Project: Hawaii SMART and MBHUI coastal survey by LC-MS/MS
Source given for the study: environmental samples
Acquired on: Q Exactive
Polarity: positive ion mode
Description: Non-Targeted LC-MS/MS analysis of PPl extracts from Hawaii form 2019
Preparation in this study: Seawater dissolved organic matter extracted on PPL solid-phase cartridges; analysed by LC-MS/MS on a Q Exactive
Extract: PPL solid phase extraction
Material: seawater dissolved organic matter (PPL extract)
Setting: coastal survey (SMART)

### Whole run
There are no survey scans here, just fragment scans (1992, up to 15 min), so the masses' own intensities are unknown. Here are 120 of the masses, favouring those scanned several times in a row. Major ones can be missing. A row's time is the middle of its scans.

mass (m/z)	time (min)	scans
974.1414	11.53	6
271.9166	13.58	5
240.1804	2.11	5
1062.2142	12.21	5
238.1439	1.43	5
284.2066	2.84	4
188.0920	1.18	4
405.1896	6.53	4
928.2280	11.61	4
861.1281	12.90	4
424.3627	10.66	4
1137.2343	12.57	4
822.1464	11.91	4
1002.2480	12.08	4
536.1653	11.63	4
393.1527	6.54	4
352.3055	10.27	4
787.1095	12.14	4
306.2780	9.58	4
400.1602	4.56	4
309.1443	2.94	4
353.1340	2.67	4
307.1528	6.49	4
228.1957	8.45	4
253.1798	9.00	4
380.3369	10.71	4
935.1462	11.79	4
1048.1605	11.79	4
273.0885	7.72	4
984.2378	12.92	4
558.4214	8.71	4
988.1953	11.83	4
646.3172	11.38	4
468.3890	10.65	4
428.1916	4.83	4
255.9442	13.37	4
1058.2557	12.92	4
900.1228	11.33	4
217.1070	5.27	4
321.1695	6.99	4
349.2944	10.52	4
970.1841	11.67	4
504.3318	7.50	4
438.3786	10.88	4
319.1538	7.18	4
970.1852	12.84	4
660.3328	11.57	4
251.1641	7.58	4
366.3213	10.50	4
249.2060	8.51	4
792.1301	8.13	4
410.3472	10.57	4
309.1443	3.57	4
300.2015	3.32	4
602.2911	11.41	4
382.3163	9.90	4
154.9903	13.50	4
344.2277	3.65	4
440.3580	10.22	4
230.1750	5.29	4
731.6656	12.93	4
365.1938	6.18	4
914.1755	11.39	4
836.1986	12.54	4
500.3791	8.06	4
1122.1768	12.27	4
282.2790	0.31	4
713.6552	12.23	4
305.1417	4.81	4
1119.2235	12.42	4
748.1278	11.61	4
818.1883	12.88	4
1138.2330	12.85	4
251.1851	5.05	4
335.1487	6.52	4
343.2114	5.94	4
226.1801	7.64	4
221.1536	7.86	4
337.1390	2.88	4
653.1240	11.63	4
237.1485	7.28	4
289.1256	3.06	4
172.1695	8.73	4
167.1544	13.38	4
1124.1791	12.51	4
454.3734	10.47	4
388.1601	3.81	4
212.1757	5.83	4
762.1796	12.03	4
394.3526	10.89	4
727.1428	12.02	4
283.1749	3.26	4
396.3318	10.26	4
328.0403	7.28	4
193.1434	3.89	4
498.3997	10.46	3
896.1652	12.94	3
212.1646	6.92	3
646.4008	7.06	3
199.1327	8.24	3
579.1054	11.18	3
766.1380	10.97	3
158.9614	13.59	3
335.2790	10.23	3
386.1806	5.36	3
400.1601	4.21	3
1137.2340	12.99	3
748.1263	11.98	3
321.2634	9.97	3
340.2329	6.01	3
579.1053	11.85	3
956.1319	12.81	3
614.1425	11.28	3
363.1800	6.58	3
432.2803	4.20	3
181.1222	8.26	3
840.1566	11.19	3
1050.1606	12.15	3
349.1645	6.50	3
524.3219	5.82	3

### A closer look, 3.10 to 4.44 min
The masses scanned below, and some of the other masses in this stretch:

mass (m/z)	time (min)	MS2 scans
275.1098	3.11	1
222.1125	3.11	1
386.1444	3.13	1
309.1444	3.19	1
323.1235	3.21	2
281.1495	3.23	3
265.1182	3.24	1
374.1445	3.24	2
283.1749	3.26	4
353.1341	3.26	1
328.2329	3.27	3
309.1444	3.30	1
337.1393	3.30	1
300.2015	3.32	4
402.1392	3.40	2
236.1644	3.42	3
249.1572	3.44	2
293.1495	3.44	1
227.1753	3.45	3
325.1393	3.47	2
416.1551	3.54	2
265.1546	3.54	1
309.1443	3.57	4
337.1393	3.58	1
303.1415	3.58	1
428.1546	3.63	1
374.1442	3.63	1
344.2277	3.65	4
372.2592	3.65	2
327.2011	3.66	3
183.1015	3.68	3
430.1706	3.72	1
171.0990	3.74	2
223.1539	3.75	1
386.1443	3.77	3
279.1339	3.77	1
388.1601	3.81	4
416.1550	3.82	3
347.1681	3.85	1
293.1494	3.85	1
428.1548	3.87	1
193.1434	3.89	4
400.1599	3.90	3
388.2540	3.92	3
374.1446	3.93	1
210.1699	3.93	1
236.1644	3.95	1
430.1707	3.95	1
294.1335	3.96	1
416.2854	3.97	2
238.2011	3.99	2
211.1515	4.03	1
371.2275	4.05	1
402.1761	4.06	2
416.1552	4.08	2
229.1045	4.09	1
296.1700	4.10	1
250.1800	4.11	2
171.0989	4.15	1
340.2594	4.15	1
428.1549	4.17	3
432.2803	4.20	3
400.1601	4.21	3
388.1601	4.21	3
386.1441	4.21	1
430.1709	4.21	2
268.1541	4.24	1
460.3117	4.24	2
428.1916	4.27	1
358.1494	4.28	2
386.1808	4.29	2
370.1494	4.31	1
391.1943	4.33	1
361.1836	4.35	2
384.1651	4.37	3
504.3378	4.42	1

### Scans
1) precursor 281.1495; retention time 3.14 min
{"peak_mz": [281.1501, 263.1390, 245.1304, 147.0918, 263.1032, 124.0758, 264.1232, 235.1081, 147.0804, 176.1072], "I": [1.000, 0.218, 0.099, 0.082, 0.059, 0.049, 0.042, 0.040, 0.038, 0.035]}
Ion formula probably C14H21N2O4+. (p = 0.90).
Peak assignments:
281.1501 C14H21N2O4+ (precursor)
264.1232 C14H18NO4+ (loss of NH3)
263.1390 C14H19N2O3+ (loss of H2O)
235.1081 C12H15N2O3+ (loss of C2H6O)
176.1072 C11H14NO+
147.0918 C9H11N2+
147.0804 C10H11O+
124.0758 C7H10NO+

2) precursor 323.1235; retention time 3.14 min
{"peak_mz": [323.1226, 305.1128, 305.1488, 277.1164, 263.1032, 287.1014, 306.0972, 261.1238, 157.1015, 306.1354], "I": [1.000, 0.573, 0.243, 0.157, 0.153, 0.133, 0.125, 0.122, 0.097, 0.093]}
Neutral losses: NH3 to 306.0972, H2O to 305.1128, C2H4O2 to 263.1032. Low-mass fragments fit 157.1015 C12H13+.

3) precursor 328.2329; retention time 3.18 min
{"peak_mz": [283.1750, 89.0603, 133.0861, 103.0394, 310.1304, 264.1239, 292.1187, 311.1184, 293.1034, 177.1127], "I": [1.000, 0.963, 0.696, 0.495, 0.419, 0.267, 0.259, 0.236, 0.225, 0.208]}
C14H34NO7+; most likely C14H30O7 as [M+NH4]+. No structure assigned. (p = 0.88). Likely class: Organooxygen compounds.
Peak assignments:
283.1750 C12H27O7+ (loss of C2H7N)
177.1127 C8H17O4+
133.0861 C6H13O3+
103.0394 C4H7O3+
89.0603 C4H9O2+

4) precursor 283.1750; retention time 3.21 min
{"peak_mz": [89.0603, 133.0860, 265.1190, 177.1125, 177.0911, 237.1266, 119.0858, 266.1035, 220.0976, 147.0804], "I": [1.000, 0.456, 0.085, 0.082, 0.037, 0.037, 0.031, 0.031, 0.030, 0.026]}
Likely Hexaethylene glycol, OCCOCCOCCOCCOCCOCCO (C12H26O7, [M+H]+). (p = 0.82). Likely class: Organooxygen compounds.
Peak assignments:
177.1125 C8H17O4+ (*CCOCCOCCOCCO)
133.0860 C6H13O3+ (*CCOCCOCCO)
89.0603 C4H9O2+ (*CCOCCO)
Chance of each structure for C12H26O7 [M+H]+:
82% Hexaethylene glycol, OCCOCCOCCOCCOCCOCCO
18% not listed

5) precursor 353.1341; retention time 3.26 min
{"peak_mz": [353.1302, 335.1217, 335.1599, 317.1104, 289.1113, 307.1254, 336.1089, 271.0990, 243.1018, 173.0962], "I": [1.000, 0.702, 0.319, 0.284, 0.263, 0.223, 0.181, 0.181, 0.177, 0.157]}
Neutral losses: NH3 to 336.1089.

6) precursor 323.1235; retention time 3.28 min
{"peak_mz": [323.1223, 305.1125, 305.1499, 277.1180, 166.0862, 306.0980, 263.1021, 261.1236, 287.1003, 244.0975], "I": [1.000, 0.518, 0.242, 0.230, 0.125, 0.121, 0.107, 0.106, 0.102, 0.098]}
Neutral losses: NH3 to 306.0980, CH2O2 to 277.1180, C2H4O2 to 263.1021.

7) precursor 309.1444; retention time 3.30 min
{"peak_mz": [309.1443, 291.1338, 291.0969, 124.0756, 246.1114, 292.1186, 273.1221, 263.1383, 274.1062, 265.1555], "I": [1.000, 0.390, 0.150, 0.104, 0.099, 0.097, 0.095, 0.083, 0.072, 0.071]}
Ion formula probably C15H21N2O5+. (p = 0.84).
Peak assignments:
309.1443 C15H21N2O5+ (precursor)
292.1186 C15H18NO5+ (loss of NH3)
291.1338 C15H19N2O4+ (loss of H2O)
265.1555 C14H21N2O3+ (loss of CO2)
124.0756 C7H10NO+

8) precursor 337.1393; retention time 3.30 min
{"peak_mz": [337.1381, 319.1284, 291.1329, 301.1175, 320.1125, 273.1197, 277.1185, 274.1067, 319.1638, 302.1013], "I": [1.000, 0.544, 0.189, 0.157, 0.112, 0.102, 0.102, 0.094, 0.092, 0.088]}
Neutral losses: NH3 to 320.1125, C2H4O2 to 277.1185.

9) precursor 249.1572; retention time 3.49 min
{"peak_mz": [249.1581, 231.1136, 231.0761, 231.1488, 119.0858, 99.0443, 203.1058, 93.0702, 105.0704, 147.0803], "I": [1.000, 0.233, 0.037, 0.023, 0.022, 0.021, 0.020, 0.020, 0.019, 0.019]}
Ion formula probably C12H22N2NaO2+. This ion alone may not settle the call.

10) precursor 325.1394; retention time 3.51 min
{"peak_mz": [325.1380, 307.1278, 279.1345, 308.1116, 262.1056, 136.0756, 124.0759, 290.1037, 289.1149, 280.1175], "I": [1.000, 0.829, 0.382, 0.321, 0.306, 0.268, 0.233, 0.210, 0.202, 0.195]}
Neutral losses: H2O + NH3 to 290.1037, CH2O2 to 279.1345. Low-mass fragments fit 124.0759 C7H10NO+.

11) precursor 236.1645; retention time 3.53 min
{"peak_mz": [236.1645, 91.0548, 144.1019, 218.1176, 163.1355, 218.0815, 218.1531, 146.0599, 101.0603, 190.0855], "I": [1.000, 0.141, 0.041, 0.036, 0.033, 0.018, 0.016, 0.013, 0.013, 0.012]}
C14H22NO2+; most likely C14H21NO2 as [M+H]+. No structure assigned. (p = 0.72).
Peak assignments:
236.1645 C14H22NO2+ (precursor)
163.1355 C11H17N+•
144.1019 C7H14NO2+ (loss of C7H8)
101.0603 C5H9O2+
91.0548 C7H7+
Chance of each structure for C14H21NO2 [M+H]+:
18% 5-(1-phenylpropan-2-ylamino)pentanoic acid, CC(Cc1ccccc1)NCCCCC(=O)O
4% 3-methyl-2-(1-phenylpropan-2-ylamino)butanoic acid, CC(Cc1ccccc1)NC(C(=O)O)C(C)C
78% not listed

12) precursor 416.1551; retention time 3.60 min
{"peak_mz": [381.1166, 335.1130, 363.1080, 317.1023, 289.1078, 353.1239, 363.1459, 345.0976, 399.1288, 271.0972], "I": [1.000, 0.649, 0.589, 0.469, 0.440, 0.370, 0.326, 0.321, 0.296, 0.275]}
C18H26NO10+; most likely C18H22O10 as [M+NH4]+. No structure assigned. (p = 0.96).
Peak assignments:
399.1288 C18H23O10+ (loss of NH3)
363.1080 C18H19O8+ (loss of 2 H2O + NH3)
353.1239 C17H21O8+ (loss of CH5NO2)
345.0976 C18H17O7+
335.1130 C17H19O7+
317.1023 C17H17O6+
289.1078 C16H17O5+
271.0972 C16H15O4+

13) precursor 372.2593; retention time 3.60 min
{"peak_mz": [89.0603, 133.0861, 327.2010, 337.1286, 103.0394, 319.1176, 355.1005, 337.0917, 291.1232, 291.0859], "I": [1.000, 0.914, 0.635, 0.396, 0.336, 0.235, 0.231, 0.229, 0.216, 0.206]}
C16H38NO8+; most likely C16H34O8 as [M+NH4]+. No structure assigned. A better scan would help confirm this. (p = 0.81).
Peak assignments:
327.2010 C14H31O8+ (loss of C2H7N)
133.0861 C6H13O3+
103.0394 C4H7O3+
89.0603 C4H9O2+

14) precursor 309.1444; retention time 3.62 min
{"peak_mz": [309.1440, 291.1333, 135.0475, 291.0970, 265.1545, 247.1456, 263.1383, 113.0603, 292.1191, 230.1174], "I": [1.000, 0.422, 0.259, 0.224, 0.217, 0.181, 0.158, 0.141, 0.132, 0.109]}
The ion is C15H21N2O5+. A better scan would help confirm this. (p = 0.97).
Peak assignments:
309.1440 C15H21N2O5+ (precursor)
292.1191 C15H18NO5+ (loss of NH3)
265.1545 C14H21N2O3+ (loss of CO2)
247.1456 C14H19N2O2+ (loss of CH2O3)
230.1174 C14H16NO2+ (loss of CH5NO3)
113.0603 C6H9O2+

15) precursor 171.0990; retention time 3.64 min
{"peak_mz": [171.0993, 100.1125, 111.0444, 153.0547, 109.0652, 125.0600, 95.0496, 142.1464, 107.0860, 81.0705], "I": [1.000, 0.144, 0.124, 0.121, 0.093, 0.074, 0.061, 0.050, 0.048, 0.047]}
Low-mass fragments fit 125.0600 C7H9O2+, 111.0444 C6H7O2+, 95.0496 C6H7O+.

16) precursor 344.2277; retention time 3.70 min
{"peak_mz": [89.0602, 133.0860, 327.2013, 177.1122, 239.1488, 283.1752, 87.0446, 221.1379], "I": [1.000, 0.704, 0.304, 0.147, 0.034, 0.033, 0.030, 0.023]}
C14H30O8, seen as [M+NH4]+; assigned to heptaethylene glycol, OCCOCCOCCOCCOCCOCCOCCO. (p = 0.96). Likely class: Organooxygen compounds.
Peak assignments:
327.2013 C14H31O8+ (loss of NH3)
177.1122 C8H17O4+ (*CCOCCOCCOCCO)
133.0860 C6H13O3+ (*CCOCCOCCO)
89.0602 C4H9O2+ (*CCOCCO)
Chance of each structure for C14H30O8 [M+NH4]+:
96% heptaethylene glycol, OCCOCCOCCOCCOCCOCCOCCO
4% not listed

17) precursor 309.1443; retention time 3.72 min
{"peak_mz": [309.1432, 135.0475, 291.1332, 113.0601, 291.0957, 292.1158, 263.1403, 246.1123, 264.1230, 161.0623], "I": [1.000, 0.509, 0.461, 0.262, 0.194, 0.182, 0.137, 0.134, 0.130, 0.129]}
Neutral losses: CH3NO to 264.1230, CH2O2 to 263.1403. Low-mass fragments fit 113.0601 C6H9O2+.

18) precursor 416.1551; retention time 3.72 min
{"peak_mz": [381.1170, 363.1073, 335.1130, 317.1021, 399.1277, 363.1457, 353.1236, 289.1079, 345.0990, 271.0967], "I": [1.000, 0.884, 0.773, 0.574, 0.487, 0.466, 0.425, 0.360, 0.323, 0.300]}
C18H26NO10+; most likely C18H22O10 as [M+NH4]+. No structure assigned. (p = 0.97).
Peak assignments:
363.1073 C18H19O8+ (loss of 2 H2O + NH3)
353.1236 C17H21O8+ (loss of CH5NO2)
345.0990 C18H17O7+
335.1130 C17H19O7+
317.1021 C17H17O6+
289.1079 C16H17O5+
271.0967 C16H15O4+

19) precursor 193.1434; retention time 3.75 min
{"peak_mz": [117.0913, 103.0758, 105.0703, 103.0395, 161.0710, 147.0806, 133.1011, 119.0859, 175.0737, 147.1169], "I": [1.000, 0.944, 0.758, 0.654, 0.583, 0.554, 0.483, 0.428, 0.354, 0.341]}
Candidate ion formulas, none certain: C9H21O4+, score 0.19. Low-mass fragments fit 117.0913 C6H13O2+, 103.0758 C5H11O2+.

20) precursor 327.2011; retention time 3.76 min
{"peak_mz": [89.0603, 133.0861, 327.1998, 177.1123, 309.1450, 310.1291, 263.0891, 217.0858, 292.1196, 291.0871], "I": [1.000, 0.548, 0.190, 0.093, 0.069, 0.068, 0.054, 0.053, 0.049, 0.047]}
Elutes with scan 16, and together they fit one molecule, C14H30O8, as [M+NH4]+ there and [M+H]+ here. [M+H]+ of C14H30O8; a weak lead is heptaethylene glycol, OCCOCCOCCOCCOCCOCCOCCO or something close to it. (p = 0.69).
Peak assignments:
327.1998 C14H31O8+ (precursor)
177.1123 C8H17O4+
133.0861 C6H13O3+
89.0603 C4H9O2+
Chance of each structure for C14H30O8 [M+H]+:
14% heptaethylene glycol, OCCOCCOCCOCCOCCOCCOCCO
86% not listed

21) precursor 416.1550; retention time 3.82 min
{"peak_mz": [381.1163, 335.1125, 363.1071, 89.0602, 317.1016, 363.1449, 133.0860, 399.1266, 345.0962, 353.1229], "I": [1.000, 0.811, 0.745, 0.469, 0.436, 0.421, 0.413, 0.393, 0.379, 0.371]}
C18H26NO10+; most likely C18H22O10 as [M+NH4]+. No structure assigned. (p = 0.97).
Peak assignments:
363.1071 C18H19O8+ (loss of 2 H2O + NH3)
353.1229 C17H21O8+ (loss of CH5NO2)
335.1125 C17H19O7+
133.0860 C6H13O3+
89.0602 C4H9O2+

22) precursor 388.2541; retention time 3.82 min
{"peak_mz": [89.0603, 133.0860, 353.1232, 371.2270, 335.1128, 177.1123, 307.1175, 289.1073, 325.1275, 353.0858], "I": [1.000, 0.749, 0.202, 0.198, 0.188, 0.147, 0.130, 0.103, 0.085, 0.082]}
[M+NH4]+ of C16H34O9; probably Octaethylene glycol, OCCOCCOCCOCCOCCOCCOCCOCCO or a near isomer. (p = 0.84).
Peak assignments:
177.1123 C8H17O4+
133.0860 C6H13O3+
89.0603 C4H9O2+
Chance of each structure for C16H34O9 [M+NH4]+:
48% Octaethylene glycol, OCCOCCOCCOCCOCCOCCOCCOCCO
52% not listed

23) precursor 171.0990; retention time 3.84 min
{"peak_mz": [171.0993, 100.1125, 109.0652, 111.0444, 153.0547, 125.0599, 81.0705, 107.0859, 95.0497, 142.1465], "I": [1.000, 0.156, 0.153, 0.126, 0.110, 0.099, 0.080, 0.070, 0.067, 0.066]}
Low-mass fragments fit 125.0599 C7H9O2+, 111.0444 C6H7O2+, 95.0497 C6H7O+.

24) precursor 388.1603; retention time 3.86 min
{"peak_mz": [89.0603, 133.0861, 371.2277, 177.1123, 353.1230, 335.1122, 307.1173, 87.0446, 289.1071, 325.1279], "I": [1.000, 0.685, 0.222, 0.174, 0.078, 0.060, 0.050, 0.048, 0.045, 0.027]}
C17H26NO9+; most likely C17H22O9 as [M+NH4]+. No structure assigned. (p = 0.86).
Peak assignments:
353.1230 C17H21O8+ (loss of H2O + NH3)
335.1122 C17H19O7+ (loss of 2 H2O + NH3)
307.1173 C16H19O6+
289.1071 C16H17O5+
177.1123 C8H17O4+
133.0861 C6H13O3+
89.0603 C4H9O2+
87.0446 C4H7O2+

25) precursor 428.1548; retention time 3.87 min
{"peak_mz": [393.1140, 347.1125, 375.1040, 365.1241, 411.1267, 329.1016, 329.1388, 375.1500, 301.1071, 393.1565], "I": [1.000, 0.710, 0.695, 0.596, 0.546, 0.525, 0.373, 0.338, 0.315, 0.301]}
C19H26NO10+; most likely C19H22O10 as [M+NH4]+. No structure assigned.

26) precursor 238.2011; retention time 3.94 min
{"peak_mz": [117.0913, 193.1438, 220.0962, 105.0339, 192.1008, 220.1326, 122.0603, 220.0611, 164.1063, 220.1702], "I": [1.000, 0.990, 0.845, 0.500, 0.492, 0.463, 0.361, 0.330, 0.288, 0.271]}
Ion formula probably C11H28NO4+.

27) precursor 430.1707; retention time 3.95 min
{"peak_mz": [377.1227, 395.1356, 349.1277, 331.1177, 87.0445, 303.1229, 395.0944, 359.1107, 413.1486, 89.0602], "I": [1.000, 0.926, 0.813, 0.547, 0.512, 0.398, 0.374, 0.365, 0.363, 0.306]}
C19H28NO10+; most likely C19H24O10 as [M+NH4]+. No structure assigned. (p = 0.95).
Peak assignments:
395.1356 C19H23O9+ (loss of H2O + NH3)
331.1177 C18H19O6+
303.1229 C17H19O5+
89.0602 C4H9O2+
87.0445 C4H7O2+

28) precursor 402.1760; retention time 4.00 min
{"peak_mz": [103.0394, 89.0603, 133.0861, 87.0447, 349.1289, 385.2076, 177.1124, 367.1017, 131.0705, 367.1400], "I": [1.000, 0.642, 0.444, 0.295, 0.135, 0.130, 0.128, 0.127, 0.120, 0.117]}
Ion formula probably C18H28NO9+. (p = 0.60).
Peak assignments:
367.1400 C18H23O8+ (loss of H2O + NH3)
349.1289 C18H21O7+ (loss of 2 H2O + NH3)
177.1124 C8H17O4+
133.0861 C6H13O3+
131.0705 C6H11O3+
103.0394 C4H7O3+
89.0603 C4H9O2+
87.0447 C4H7O2+

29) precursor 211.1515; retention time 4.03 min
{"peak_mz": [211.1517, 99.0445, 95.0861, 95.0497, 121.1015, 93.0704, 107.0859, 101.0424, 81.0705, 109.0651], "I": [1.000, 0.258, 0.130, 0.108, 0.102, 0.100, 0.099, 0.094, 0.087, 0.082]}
Ion formula probably C13H23S+. The call may need more than this one scan. (p = 0.83).
Peak assignments:
211.1517 C13H23S+ (precursor)
121.1015 C9H13+ (loss of C4H10S)
107.0859 C8H11+
101.0424 C5H9S+
95.0861 C7H11+
93.0704 C7H9+
81.0705 C6H9+

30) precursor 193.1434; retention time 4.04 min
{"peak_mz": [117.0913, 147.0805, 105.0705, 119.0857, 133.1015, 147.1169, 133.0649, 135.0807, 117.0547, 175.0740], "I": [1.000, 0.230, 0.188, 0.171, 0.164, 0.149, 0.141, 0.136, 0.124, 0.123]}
C9H21O4+; most likely C9H20O4 as [M+H]+. No structure assigned.

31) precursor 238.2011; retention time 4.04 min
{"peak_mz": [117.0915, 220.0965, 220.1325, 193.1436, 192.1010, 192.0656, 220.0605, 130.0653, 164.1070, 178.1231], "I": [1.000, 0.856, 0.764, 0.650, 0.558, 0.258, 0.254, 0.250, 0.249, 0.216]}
Ion formula probably C11H28NO4+. The call may need more than this one scan.

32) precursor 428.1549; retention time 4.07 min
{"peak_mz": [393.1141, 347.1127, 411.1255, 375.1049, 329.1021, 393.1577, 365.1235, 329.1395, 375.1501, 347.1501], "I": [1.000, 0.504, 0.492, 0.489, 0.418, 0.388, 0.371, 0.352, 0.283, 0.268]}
C19H26NO10+; most likely C19H22O10 as [M+NH4]+. No structure assigned. (p = 0.88).
Peak assignments:
365.1235 C18H21O8+ (loss of CH5NO2)
347.1127 C18H19O7+
329.1021 C18H17O6+

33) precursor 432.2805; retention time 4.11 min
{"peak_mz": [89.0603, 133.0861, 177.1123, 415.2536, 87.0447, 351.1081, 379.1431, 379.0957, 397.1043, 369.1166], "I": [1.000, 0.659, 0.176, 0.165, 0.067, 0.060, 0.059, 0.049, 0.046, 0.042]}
[M+NH4]+ of C18H38O10; probably Nonaethylene glycol, OCCOCCOCCOCCOCCOCCOCCOCCOCCO or a near isomer. (p = 0.84). Likely class: Organooxygen compounds.
Peak assignments:
415.2536 C18H39O10+ (loss of NH3)
177.1123 C8H17O4+
133.0861 C6H13O3+
89.0603 C4H9O2+
87.0447 C4H7O2+
Chance of each structure for C18H38O10 [M+NH4]+:
39% Nonaethylene glycol, OCCOCCOCCOCCOCCOCCOCCOCCOCCO
61% not listed

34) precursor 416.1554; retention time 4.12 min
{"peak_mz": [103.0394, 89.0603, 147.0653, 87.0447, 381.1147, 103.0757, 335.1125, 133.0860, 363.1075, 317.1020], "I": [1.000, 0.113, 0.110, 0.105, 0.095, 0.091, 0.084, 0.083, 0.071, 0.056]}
C18H26NO10+; most likely C18H22O10 as [M+NH4]+. No structure assigned. (p = 0.87).
Peak assignments:
363.1075 C18H19O8+ (loss of 2 H2O + NH3)
335.1125 C17H19O7+
317.1020 C17H17O6+
147.0653 C6H11O4+
133.0860 C6H13O3+
103.0757 C5H11O2+
103.0394 C4H7O3+
89.0603 C4H9O2+
87.0447 C4H7O2+

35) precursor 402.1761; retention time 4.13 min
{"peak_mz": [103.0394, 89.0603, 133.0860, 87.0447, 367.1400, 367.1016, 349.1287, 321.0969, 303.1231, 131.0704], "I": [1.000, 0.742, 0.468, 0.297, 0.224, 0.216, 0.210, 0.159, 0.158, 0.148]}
Ion formula probably C18H28NO9+. (p = 0.60).
Peak assignments:
367.1400 C18H23O8+ (loss of H2O + NH3)
349.1287 C18H21O7+ (loss of 2 H2O + NH3)
321.0969 C16H17O7+
303.1231 C17H19O5+
133.0860 C6H13O3+
131.0704 C6H11O3+
103.0394 C4H7O3+
89.0603 C4H9O2+
87.0447 C4H7O2+

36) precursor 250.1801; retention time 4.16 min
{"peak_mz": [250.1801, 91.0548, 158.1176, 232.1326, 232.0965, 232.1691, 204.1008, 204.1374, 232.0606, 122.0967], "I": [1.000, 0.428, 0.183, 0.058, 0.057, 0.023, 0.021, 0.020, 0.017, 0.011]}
C15H24NO2+; most likely C15H24NO2 as [M]+. No structure assigned. (p = 0.87).
Peak assignments:
250.1801 C15H24NO2+ (precursor)
158.1176 C8H16NO2+ (loss of C7H8)
91.0548 C7H7+
Chance of each structure:
21% C[N+](C)(CCCCCC(=O)O)Cc1ccccc1 as [M]+ (in silico)
3% 8-(benzylamino)octanoic acid, O=C(O)CCCCCCCNCc1ccccc1 as [M+H]+
76% not listed

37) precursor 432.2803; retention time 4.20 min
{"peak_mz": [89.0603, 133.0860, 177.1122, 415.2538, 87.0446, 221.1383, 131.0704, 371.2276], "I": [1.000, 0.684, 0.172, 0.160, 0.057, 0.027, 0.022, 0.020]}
Likely Nonaethylene glycol, OCCOCCOCCOCCOCCOCCOCCOCCOCCO (C18H38O10, [M+NH4]+). (p = 0.88).
Peak assignments:
415.2538 C18H39O10+ (loss of NH3)
177.1122 C8H17O4+ (*CCOCCOCCOCCO)
133.0860 C6H13O3+ (*CCOCCOCCO)
89.0603 C4H9O2+ (*CCOCCO)
87.0446 C4H7O2+
Chance of each structure for C18H38O10 [M+NH4]+:
88% Nonaethylene glycol, OCCOCCOCCOCCOCCOCCOCCOCCOCCO
12% not listed

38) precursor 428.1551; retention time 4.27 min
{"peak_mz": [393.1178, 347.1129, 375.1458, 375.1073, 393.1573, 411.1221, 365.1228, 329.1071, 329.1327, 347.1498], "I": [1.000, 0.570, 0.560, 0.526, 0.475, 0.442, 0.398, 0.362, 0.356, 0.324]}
C19H26NO10+; most likely C19H22O10 as [M+NH4]+. No structure assigned. (p = 0.90).
Peak assignments:
393.1178 C19H21O9+ (loss of H2O + NH3)
375.1073 C19H19O8+ (loss of 2 H2O + NH3)
365.1228 C18H21O8+ (loss of CH5NO2)
347.1129 C18H19O7+

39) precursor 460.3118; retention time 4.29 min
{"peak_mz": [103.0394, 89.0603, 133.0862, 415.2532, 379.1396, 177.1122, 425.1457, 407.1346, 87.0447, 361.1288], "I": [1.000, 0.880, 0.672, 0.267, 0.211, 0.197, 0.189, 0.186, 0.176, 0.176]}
C20H46NO10+; most likely C20H42O10 as [M+NH4]+. No structure assigned. (p = 0.89).
Peak assignments:
177.1122 C8H17O4+
133.0862 C6H13O3+
103.0394 C4H7O3+
89.0603 C4H9O2+
87.0447 C4H7O2+

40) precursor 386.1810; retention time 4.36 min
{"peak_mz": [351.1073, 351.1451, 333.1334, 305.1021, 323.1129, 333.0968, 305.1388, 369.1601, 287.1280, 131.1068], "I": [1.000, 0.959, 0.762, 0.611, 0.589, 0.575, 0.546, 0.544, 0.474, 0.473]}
C18H28NO8+; most likely C18H24O8 as [M+NH4]+. No structure assigned. (p = 0.93).
Peak assignments:
351.1451 C18H23O7+ (loss of H2O + NH3)
333.1334 C18H21O6+ (loss of 2 H2O + NH3)
323.1129 C16H19O7+
305.1388 C17H21O5+
305.1021 C16H17O6+
287.1280 C17H19O4+
131.1068 C7H15O2+

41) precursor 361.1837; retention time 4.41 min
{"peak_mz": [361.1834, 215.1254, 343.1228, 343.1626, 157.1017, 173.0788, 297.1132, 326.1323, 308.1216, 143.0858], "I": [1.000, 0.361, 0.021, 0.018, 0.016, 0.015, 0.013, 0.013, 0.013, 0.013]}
Ion formula probably C15H30NaO8+. This ion alone may not settle the call. (p = 0.65).
Peak assignments:
361.1834 C15H30NaO8+ (precursor)
215.1254 C9H20NaO4+
173.0788 C6H14NaO4+
157.1017 C12H13+

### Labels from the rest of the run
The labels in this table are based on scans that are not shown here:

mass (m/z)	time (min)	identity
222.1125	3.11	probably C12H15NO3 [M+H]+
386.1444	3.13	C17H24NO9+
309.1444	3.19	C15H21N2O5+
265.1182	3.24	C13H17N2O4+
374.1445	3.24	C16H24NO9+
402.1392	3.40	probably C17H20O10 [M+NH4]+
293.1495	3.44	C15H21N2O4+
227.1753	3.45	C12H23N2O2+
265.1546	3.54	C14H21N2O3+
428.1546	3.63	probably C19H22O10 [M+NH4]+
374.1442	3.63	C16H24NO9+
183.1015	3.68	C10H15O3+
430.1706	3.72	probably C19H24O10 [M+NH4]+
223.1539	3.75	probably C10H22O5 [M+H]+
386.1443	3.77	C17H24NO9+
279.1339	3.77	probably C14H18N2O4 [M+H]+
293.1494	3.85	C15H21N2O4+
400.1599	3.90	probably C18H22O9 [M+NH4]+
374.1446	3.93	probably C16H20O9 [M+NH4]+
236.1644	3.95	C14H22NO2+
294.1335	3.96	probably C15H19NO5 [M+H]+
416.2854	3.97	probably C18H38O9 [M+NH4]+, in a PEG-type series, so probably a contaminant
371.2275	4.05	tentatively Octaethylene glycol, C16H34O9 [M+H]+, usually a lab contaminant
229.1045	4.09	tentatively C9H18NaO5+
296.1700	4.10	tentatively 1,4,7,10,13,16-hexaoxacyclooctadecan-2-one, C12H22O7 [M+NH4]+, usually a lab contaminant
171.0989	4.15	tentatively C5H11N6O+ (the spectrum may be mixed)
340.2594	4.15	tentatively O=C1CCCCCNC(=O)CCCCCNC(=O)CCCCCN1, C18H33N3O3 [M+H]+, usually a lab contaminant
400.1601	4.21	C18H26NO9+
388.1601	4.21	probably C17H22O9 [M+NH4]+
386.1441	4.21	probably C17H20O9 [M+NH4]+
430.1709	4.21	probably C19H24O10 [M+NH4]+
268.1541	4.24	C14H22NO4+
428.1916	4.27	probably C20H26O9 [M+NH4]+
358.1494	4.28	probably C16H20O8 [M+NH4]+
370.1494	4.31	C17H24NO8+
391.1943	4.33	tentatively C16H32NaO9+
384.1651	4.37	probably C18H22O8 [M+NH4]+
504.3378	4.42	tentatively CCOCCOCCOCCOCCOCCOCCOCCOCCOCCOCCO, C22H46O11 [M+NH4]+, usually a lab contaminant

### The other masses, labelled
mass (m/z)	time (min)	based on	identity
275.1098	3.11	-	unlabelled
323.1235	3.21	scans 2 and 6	unlabelled
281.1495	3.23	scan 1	tentatively C14H21N2O4+
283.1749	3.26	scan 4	likely Hexaethylene glycol, C12H26O7 [M+H]+, usually a lab contaminant
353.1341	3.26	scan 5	unlabelled
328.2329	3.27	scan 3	probably C14H30O7 [M+NH4]+, in a PEG-type series, so probably a contaminant
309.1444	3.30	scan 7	tentatively C15H21N2O5+
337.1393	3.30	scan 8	unlabelled
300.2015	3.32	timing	probably [M+NH4]+ of the molecule that gives 283.1749 (likely Hexaethylene glycol), usually a lab contaminant
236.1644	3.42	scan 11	probably C14H21NO2 [M+H]+
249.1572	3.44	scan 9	tentatively C12H22N2NaO2+
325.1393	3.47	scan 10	unlabelled
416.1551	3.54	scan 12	probably C18H22O10 [M+NH4]+
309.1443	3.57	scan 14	probably C15H21N2O5+
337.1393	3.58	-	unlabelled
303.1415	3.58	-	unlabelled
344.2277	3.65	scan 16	heptaethylene glycol, C14H30O8 [M+NH4]+, usually a lab contaminant
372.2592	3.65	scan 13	probably C16H34O8 [M+NH4]+, in a PEG-type series, so probably a contaminant
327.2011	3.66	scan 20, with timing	probably [M+H]+ of the molecule that gives 344.2277 (heptaethylene glycol), usually a lab contaminant
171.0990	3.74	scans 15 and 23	unlabelled
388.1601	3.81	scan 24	probably C17H22O9 [M+NH4]+
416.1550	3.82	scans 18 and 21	probably C18H22O10 [M+NH4]+
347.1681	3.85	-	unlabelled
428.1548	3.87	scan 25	probably C19H22O10 [M+NH4]+
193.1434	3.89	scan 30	probably C9H20O4 [M+H]+
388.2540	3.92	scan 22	likely Octaethylene glycol or an isomer, C16H34O9 [M+NH4]+, usually a lab contaminant
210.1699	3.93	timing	probably [M+NH4]+ of the molecule that gives 193.1434 (C9H20O4)
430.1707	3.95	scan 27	probably C19H24O10 [M+NH4]+
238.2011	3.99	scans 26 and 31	tentatively C11H28NO4+
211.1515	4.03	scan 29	tentatively C13H23S+
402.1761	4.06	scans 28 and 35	tentatively C18H28NO9+
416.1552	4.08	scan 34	probably C18H22O10 [M+NH4]+
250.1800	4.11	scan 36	probably C15H24NO2 [M]+
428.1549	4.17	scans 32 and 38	probably C19H22O10 [M+NH4]+
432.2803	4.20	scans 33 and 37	likely Nonaethylene glycol or an isomer, C18H38O10 [M+NH4]+, usually a lab contaminant
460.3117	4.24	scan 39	probably C20H42O10 [M+NH4]+, in a PEG-type series, so probably a contaminant
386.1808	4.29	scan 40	probably C18H24O8 [M+NH4]+
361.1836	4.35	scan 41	tentatively C15H30NaO8+

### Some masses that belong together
- At 3.26 min, 2 masses probably come from one molecule, likely Hexaethylene glycol (C12H26O7), usually a lab contaminant: 283.1749 [M+H]+ and 300.2015 [M+NH4]+.
- At 3.65 min, 2 masses probably come from one molecule, heptaethylene glycol (C14H30O8), usually a lab contaminant: 344.2277 [M+NH4]+ and 327.2011 [M+H]+.
- At 3.89 min, 2 masses probably come from one molecule, C9H20O4: 193.1434 [M+H]+ and 210.1699 [M+NH4]+.